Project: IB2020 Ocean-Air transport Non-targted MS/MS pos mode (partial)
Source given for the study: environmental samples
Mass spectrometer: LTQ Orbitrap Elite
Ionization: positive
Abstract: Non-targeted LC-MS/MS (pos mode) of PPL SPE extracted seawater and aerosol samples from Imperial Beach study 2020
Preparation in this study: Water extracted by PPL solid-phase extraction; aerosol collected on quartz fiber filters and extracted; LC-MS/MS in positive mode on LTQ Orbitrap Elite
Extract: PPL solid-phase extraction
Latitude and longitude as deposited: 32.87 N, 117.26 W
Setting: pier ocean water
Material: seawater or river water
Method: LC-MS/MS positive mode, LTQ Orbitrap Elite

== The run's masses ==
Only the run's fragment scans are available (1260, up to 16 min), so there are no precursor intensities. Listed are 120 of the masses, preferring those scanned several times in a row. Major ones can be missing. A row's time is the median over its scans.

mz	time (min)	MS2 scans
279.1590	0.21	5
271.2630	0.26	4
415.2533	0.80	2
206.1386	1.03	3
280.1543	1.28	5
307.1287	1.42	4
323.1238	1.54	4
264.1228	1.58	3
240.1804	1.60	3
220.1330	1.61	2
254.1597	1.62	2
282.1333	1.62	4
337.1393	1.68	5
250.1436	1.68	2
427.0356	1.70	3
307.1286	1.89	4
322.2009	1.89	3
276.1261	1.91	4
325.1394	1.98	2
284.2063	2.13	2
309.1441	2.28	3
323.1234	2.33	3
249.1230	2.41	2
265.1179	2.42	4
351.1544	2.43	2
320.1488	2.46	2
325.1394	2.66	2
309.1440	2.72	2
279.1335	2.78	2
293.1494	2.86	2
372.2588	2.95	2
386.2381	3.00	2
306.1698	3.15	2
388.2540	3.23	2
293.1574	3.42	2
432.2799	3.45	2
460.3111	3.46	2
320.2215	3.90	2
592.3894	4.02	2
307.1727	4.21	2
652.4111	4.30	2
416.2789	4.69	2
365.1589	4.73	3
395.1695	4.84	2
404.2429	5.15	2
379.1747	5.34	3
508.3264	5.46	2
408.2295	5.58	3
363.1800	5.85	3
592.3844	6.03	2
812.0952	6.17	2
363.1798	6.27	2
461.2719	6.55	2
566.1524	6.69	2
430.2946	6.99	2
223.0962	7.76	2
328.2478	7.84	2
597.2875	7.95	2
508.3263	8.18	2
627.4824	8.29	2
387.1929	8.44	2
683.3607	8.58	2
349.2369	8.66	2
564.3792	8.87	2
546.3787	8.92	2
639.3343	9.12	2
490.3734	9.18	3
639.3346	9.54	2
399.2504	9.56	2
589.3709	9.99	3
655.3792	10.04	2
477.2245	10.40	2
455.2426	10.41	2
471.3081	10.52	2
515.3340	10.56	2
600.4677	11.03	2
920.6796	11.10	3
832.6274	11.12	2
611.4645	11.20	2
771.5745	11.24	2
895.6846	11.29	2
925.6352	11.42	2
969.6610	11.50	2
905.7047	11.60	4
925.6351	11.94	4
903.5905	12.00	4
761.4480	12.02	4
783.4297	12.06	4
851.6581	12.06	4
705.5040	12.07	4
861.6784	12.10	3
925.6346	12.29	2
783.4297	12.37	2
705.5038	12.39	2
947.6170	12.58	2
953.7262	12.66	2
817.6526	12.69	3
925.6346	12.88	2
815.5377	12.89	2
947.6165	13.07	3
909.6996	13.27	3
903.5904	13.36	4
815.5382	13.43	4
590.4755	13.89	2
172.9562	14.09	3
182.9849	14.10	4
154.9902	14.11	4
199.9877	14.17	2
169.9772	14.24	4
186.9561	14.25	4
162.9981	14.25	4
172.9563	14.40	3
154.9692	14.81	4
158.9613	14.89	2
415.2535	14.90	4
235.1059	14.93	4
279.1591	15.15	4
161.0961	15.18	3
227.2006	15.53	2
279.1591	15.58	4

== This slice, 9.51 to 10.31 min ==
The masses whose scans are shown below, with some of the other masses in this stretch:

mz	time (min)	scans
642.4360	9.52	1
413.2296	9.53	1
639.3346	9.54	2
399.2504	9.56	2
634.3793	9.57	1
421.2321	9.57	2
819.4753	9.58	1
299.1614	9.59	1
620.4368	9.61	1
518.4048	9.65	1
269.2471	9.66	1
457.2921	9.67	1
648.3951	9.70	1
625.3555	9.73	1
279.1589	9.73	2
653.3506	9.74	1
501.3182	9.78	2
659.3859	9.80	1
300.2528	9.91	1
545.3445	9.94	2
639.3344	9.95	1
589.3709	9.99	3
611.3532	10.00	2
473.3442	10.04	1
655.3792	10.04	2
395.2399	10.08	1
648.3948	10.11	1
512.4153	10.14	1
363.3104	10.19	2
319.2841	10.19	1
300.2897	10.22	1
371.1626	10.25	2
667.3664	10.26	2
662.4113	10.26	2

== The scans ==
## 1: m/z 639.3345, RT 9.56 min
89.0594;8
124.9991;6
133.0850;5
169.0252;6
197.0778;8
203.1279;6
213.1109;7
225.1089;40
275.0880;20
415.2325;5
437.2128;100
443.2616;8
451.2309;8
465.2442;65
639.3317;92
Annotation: Ion C31H52NaO12+, likely [M+Na]+ of C31H52O12; structure open. (p = 0.96).
Peaks: 89.0594 = C4H9O2+; 133.0850 = C6H13O3+; 169.0252 = C9H6NaO2+; 197.0778 = C8H14NaO4+; 213.1109 = C11H17O4+; 225.1089 = C10H18NaO4+; 275.0880 = C13H16NaO5+; 437.2128 = C21H34NaO8+; 443.2616 = C23H39O8+ (loss of C8H13NaO4); 451.2309 = C24H35O8+; 465.2442 = C23H38NaO8+ (loss of C8H14O4); 639.3317 = C31H52NaO12+ (precursor)

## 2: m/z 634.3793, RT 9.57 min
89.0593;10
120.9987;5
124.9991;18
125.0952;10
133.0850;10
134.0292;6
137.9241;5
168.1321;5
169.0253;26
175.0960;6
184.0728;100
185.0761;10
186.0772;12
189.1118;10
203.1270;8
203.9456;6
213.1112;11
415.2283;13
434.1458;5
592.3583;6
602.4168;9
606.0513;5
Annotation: Appears at about the same time as scan 1, and together they fit one molecule, C31H52O12, as [M+Na]+ there and [M+NH4]+ here. Without that clue: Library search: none. Formula: undetermined. Fragments with one fitting formula: 133.0850 C6H13O3+, 125.0952 C8H13O+, 89.0593 C4H9O2+.

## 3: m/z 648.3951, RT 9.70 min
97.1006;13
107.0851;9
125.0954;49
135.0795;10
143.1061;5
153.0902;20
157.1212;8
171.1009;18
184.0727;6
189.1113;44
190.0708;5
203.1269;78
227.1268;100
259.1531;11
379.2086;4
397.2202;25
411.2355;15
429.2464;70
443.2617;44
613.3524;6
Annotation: Ion C32H58NO12+, likely [M+NH4]+ of C32H54O12; structure open. This ion alone may not settle the call. (p = 0.92).
Peaks: 97.1006 = C7H13+; 107.0851 = C8H11+; 125.0954 = C8H13O+; 135.0795 = C9H11O+; 143.1061 = C8H15O2+; 153.0902 = C9H13O2+; 157.1212 = C9H17O2+; 171.1009 = C9H15O3+; 189.1113 = C9H17O4+; 190.0708 = C7H12NO5+; 203.1269 = C10H19O4+; 227.1268 = C12H19O4+; 259.1531 = C13H23O5+; 397.2202 = C21H33O7+; 411.2355 = C22H35O7+; 429.2464 = C22H37O8+; 443.2617 = C23H39O8+

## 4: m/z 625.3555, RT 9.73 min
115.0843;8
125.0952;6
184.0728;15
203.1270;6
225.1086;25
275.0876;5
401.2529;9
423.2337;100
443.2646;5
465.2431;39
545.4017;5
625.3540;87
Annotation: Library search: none. Formula: undetermined. Fragments with one fitting formula: 125.0952 C8H13O+.

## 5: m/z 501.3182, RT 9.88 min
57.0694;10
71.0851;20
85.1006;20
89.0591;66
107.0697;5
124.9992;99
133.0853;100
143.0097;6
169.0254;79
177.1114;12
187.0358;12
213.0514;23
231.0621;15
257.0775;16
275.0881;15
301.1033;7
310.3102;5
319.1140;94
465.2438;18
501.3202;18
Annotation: Tentatively CCCCCCCCCCCCCOCCOCCOCCOCCOCCOP(=O)(O)O or a related isomer (C23H49O9P, [M+H]+). (p = 0.51). Likely class: Organic phosphoric acids and derivatives.
Candidates for C23H49O9P [M+H]+, with the chance of each: CCCCCCCCCCCCCOCCOCCOCCOCCOCCOP(=O)(O)O (21%); something else (79%)
Peaks: 57.0694 = C4H9+; 71.0851 = C5H11+; 85.1006 = C6H13+; 89.0591 = C4H9O2+; 107.0697 = C4H11O3+; 124.9992 = C2H6O4P+; 133.0853 = C6H13O3+; 143.0097 = C2H8O5P+; 169.0254 = C4H10O5P+; 177.1114 = C8H17O4+; 187.0358 = C4H12O6P+; 213.0514 = C6H14O6P+; 231.0621 = C6H16O7P+; 257.0775 = C8H18O7P+; 275.0881 = C8H20O8P+; 301.1033 = C10H22O8P+; 319.1140 = C10H24O9P+ (loss of C13H26); 501.3202 = C23H50O9P+ (precursor)

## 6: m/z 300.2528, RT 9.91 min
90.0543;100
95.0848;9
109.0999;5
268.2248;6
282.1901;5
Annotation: Tentatively Ala-C14:0, CCCCCCCCCCCCCC(=O)NC(C)C(=O)O or a related isomer (C17H33NO3, [M+H]+). (p = 0.59). Likely class: Carboxylic acids and derivatives.
Candidates for C17H33NO3 [M+H]+, with the chance of each: Ala-C14:0, CCCCCCCCCCCCCC(=O)NC(C)C(=O)O (26%); 2-[methyl(tetradecanoyl)amino]acetic acid, CCCCCCCCCCCCCC(=O)N(C)CC(=O)O (12%); something else (62%)
Peaks: 90.0543 = C3H8NO2+; 95.0848 = C7H11+; 109.0999 = C8H13+ (loss of C9H21NO3); 268.2248 = C16H30NO2+ (loss of CH4O)

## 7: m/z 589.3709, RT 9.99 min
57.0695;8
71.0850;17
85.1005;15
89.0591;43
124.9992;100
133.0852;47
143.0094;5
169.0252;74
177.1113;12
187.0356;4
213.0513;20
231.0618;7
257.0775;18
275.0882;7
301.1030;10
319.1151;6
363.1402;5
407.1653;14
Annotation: Ion C27H58O11P+, likely [M+H]+ of C27H57O11P; structure open. (p = 0.80).
Candidates for C27H57O11P [M+H]+, with the chance of each: CCCCCCCCCCCCCOCCOCCOCCOCCOCCOCCOCCOP(=O)(O)O (in silico) (6%); CC(C)CCCCCCCCCCOCCOCCOCCOCCOCCOCCOCCOP(=O)(O)O (in silico) (4%); something else (90%)
Peaks: 57.0695 = C4H9+; 71.0850 = C5H11+; 85.1005 = C6H13+; 89.0591 = C4H9O2+; 124.9992 = C2H6O4P+; 133.0852 = C6H13O3+; 143.0094 = C2H8O5P+; 169.0252 = C4H10O5P+; 177.1113 = C8H17O4+; 187.0356 = C4H12O6P+; 213.0513 = C6H14O6P+; 231.0618 = C6H16O7P+; 257.0775 = C8H18O7P+; 275.0882 = C8H20O8P+; 301.1030 = C10H22O8P+; 363.1402 = C12H28O10P+; 407.1653 = C14H32O11P+ (loss of C13H26)

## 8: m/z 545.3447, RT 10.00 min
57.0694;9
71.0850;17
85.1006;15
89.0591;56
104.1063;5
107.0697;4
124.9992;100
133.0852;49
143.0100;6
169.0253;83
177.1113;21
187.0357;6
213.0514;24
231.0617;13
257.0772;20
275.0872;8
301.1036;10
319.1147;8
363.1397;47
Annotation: Tentatively CCCCCCCCCCCCCOCCOCCOCCOCCOCCOCCOP(=O)(O)O or a related isomer (C25H53O10P, [M+H]+). (p = 0.51). Likely class: Organic phosphoric acids and derivatives.
Candidates for C25H53O10P [M+H]+, with the chance of each: CCCCCCCCCCCCCOCCOCCOCCOCCOCCOCCOP(=O)(O)O (18%); CC(C)CCCCCCCCCCOCCOCCOCCOCCOCCOCCOP(=O)(O)O (8%); something else (74%)
Peaks: 57.0694 = C4H9+; 71.0850 = C5H11+; 85.1006 = C6H13+; 89.0591 = C4H9O2+; 107.0697 = C4H11O3+; 124.9992 = C2H6O4P+; 133.0852 = C6H13O3+; 143.0100 = C2H8O5P+; 169.0253 = C4H10O5P+; 177.1113 = C8H17O4+; 187.0357 = C4H12O6P+; 213.0514 = C6H14O6P+; 231.0617 = C6H16O7P+; 257.0772 = C8H18O7P+; 275.0872 = C8H20O8P+; 301.1036 = C10H22O8P+; 363.1397 = C12H28O10P+ (loss of C13H26)

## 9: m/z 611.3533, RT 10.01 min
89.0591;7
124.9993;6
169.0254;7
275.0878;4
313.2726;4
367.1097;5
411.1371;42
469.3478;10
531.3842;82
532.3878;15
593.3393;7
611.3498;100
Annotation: Appears at about the same time as scan 7, and the two masses fit one molecule, C27H57O11P, as [M+H]+ there and [M+Na]+ here. The ion is then C27H57NaO11P+.
Candidates for C27H57O11P [M+Na]+, with the chance of each: CCCCCCCCCCCCCOCCOCCOCCOCCOCCOCCOCCOP(=O)(O)O (in silico) (14%); something else (86%)
Peaks: 89.0591 = C4H9O2+; 313.2726 = C19H37O3+; 367.1097 = C12H25NaO9P+; 411.1371 = C14H29NaO10P+; 469.3478 = C25H50NaO6+ (loss of C2H7O5P); 531.3842 = C27H56NaO8+ (loss of HPO3); 593.3393 = C27H55NaO10P+ (loss of H2O); 611.3498 = C27H57NaO11P+ (precursor)

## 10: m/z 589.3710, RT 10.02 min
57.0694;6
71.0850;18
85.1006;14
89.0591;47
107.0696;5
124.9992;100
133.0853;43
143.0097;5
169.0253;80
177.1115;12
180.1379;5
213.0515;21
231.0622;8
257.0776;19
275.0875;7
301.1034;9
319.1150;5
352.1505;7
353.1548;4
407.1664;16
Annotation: Ion C27H58O11P+, likely [M+H]+ of C27H57O11P; structure open. (p = 0.80). Likely class: Organic phosphoric acids and derivatives.
Candidates for C27H57O11P [M+H]+, with the chance of each: CCCCCCCCCCCCCOCCOCCOCCOCCOCCOCCOCCOP(=O)(O)O (in silico) (6%); CC(C)CCCCCCCCCCOCCOCCOCCOCCOCCOCCOCCOP(=O)(O)O (in silico) (4%); something else (90%)
Peaks: 57.0694 = C4H9+; 71.0850 = C5H11+; 85.1006 = C6H13+; 89.0591 = C4H9O2+; 107.0696 = C4H11O3+; 124.9992 = C2H6O4P+; 133.0853 = C6H13O3+; 143.0097 = C2H8O5P+; 169.0253 = C4H10O5P+; 177.1115 = C8H17O4+; 213.0515 = C6H14O6P+; 231.0622 = C6H16O7P+; 257.0776 = C8H18O7P+; 275.0875 = C8H20O8P+; 301.1034 = C10H22O8P+; 407.1664 = C14H32O11P+ (loss of C13H26)

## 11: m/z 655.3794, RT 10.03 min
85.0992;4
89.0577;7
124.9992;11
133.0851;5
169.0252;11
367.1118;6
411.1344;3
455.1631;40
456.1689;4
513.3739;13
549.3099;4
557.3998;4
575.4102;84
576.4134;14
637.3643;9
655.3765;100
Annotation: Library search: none. Formula: undetermined. Mass differences fit HPO3 to 575.4102. Fragments with one fitting formula: 133.0851 C6H13O3+.

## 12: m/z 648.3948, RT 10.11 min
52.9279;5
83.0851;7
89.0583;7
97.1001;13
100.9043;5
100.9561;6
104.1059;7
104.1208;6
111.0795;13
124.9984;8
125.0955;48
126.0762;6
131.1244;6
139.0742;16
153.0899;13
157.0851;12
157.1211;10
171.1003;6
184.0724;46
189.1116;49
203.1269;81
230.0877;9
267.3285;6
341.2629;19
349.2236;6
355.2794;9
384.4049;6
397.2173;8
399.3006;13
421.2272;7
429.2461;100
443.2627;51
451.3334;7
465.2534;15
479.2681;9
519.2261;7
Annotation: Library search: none. Formula: undetermined. Fragments with one fitting formula: 171.1003 C9H15O3+, 157.1211 C9H17O2+, 157.0851 C8H13O3+, 125.0955 C8H13O+, 111.0795 C7H11O+, 83.0851 C6H11+.

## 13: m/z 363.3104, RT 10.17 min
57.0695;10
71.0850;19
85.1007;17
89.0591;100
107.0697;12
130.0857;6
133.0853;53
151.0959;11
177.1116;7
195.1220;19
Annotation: Tentatively 3,6,9,12-Tetraoxatetracosan-1-ol, CCCCCCCCCCCCOCCOCCOCCOCCO or a related isomer (C20H42O5, [M+H]+). (p = 0.56).
Peaks: 57.0695 = C4H9+; 71.0850 = C5H11+; 85.1007 = C6H13+; 107.0697 = C4H11O3+; 151.0959 = C6H15O4+; 195.1220 = C8H19O5+ (loss of C12H24)

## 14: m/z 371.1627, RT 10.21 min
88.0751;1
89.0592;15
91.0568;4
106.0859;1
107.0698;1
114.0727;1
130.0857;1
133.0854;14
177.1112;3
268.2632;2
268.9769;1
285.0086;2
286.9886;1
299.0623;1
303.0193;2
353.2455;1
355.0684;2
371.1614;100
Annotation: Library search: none. Formula candidates: C17H27N2O5S+ 0.15. Fragments with one fitting formula: 133.0854 C6H13O3+, 130.0857 C6H12NO2+, 107.0698 C4H11O3+, 106.0859 C4H12NO2+, 89.0592 C4H9O2+.

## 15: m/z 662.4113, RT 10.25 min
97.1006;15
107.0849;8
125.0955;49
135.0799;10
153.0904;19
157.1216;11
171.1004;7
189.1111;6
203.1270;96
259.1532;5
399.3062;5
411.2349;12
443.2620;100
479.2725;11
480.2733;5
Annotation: Ion C33H60NO12+, likely [M+NH4]+ of C33H56O12; structure open. (p = 0.98).
Candidates for C33H56O12 [M+NH4]+, with the chance of each: COC(=O)CCCCCCCC(=O)OCC(COC(=O)CCCCCCCC(=O)OC)OC(=O)CCCCCCCC(=O)OC (in silico) (17%); something else (83%)
Peaks: 97.1006 = C7H13+; 107.0849 = C8H11+; 125.0955 = C8H13O+; 135.0799 = C9H11O+; 153.0904 = C9H13O2+; 157.1216 = C9H17O2+; 171.1004 = C9H15O3+; 189.1111 = C9H17O4+; 203.1270 = C10H19O4+; 259.1532 = C13H23O5+; 411.2349 = C22H35O7+; 443.2620 = C23H39O8+

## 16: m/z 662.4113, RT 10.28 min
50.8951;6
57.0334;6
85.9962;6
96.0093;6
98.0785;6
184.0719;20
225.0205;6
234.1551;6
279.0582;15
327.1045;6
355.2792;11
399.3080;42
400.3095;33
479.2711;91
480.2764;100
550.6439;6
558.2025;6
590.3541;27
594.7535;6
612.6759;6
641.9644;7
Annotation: Ion formula C33H60NO12+; adduct and structure open. A better scan would help confirm this. (p = 0.98).
Peaks: 57.0334 = C3H5O+; 399.3080 = C23H43O5+; 480.2764 = C22H42NO10+ (loss of C11H18O2)

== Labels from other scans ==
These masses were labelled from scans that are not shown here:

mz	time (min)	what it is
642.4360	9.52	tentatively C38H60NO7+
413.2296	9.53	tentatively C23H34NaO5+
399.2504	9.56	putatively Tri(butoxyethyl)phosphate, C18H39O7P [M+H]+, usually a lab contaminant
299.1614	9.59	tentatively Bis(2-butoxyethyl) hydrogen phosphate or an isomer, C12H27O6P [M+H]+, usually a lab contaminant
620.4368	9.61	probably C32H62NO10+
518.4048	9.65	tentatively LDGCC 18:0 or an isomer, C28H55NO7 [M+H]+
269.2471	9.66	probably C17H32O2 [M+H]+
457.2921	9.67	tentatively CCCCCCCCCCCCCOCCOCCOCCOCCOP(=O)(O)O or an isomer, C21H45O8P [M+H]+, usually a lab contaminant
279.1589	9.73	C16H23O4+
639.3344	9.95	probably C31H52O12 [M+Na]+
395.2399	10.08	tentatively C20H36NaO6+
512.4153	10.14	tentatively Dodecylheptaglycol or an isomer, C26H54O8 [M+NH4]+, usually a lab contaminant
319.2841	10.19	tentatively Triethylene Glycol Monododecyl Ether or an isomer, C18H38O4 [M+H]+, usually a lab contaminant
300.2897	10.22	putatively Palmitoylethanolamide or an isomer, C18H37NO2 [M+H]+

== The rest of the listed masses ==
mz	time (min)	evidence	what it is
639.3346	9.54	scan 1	probably C31H52O12 [M+Na]+
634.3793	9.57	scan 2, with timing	probably [M+NH4]+ of the molecule that gives 639.3346 (C31H52O12)
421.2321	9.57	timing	probably [M+Na]+ of the molecule that gives 399.2504 (putatively Tri(butoxyethyl)phosphate), usually a lab contaminant
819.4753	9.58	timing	probably [2M+Na]+ of the molecule that gives 399.2504 (putatively Tri(butoxyethyl)phosphate), usually a lab contaminant
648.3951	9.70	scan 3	probably C32H54O12 [M+NH4]+
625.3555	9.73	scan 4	unlabelled
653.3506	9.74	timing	probably [M+Na]+ of the molecule that gives 648.3951 (C32H54O12)
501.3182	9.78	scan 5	tentatively CCCCCCCCCCCCCOCCOCCOCCOCCOCCOP(=O)(O)O or an isomer, C23H49O9P [M+H]+, usually a lab contaminant
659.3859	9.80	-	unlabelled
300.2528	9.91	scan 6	tentatively Ala-C14:0 or an isomer, C17H33NO3 [M+H]+
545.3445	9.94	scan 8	tentatively CCCCCCCCCCCCCOCCOCCOCCOCCOCCOCCOP(=O)(O)O or an isomer, C25H53O10P [M+H]+, usually a lab contaminant
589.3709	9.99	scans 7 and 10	probably C27H57O11P [M+H]+
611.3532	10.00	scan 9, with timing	probably [M+Na]+ of the molecule that gives 589.3709 (C27H57O11P)
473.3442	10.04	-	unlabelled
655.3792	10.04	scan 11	unlabelled
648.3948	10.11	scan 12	unlabelled
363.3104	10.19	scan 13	tentatively 3,6,9,12-Tetraoxatetracosan-1-ol or an isomer, C20H42O5 [M+H]+, usually a lab contaminant
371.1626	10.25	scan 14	unlabelled
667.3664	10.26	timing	probably [M+Na]+ of the molecule that gives 662.4113 (C33H56O12)
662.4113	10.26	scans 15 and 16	probably C33H56O12 [M+NH4]+

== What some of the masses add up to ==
- At 9.54 min, 2 masses probably come from one molecule, C31H52O12: 639.3346 [M+Na]+ and 634.3793 [M+NH4]+.
- At 9.56 min, 3 masses probably come from one molecule, putatively Tri(butoxyethyl)phosphate (C18H39O7P), usually a lab contaminant: 399.2504 [M+H]+, 421.2321 [M+Na]+ and 819.4753 [2M+Na]+.
- At 9.70 min, 2 masses probably come from one molecule, C32H54O12: 648.3951 [M+NH4]+ and 653.3506 [M+Na]+.
- At 9.99 min, 2 masses probably come from one molecule, C27H57O11P: 589.3709 [M+H]+ and 611.3532 [M+Na]+.
- At 10.26 min, 2 masses probably come from one molecule, C33H56O12: 662.4113 [M+NH4]+ and 667.3664 [M+Na]+.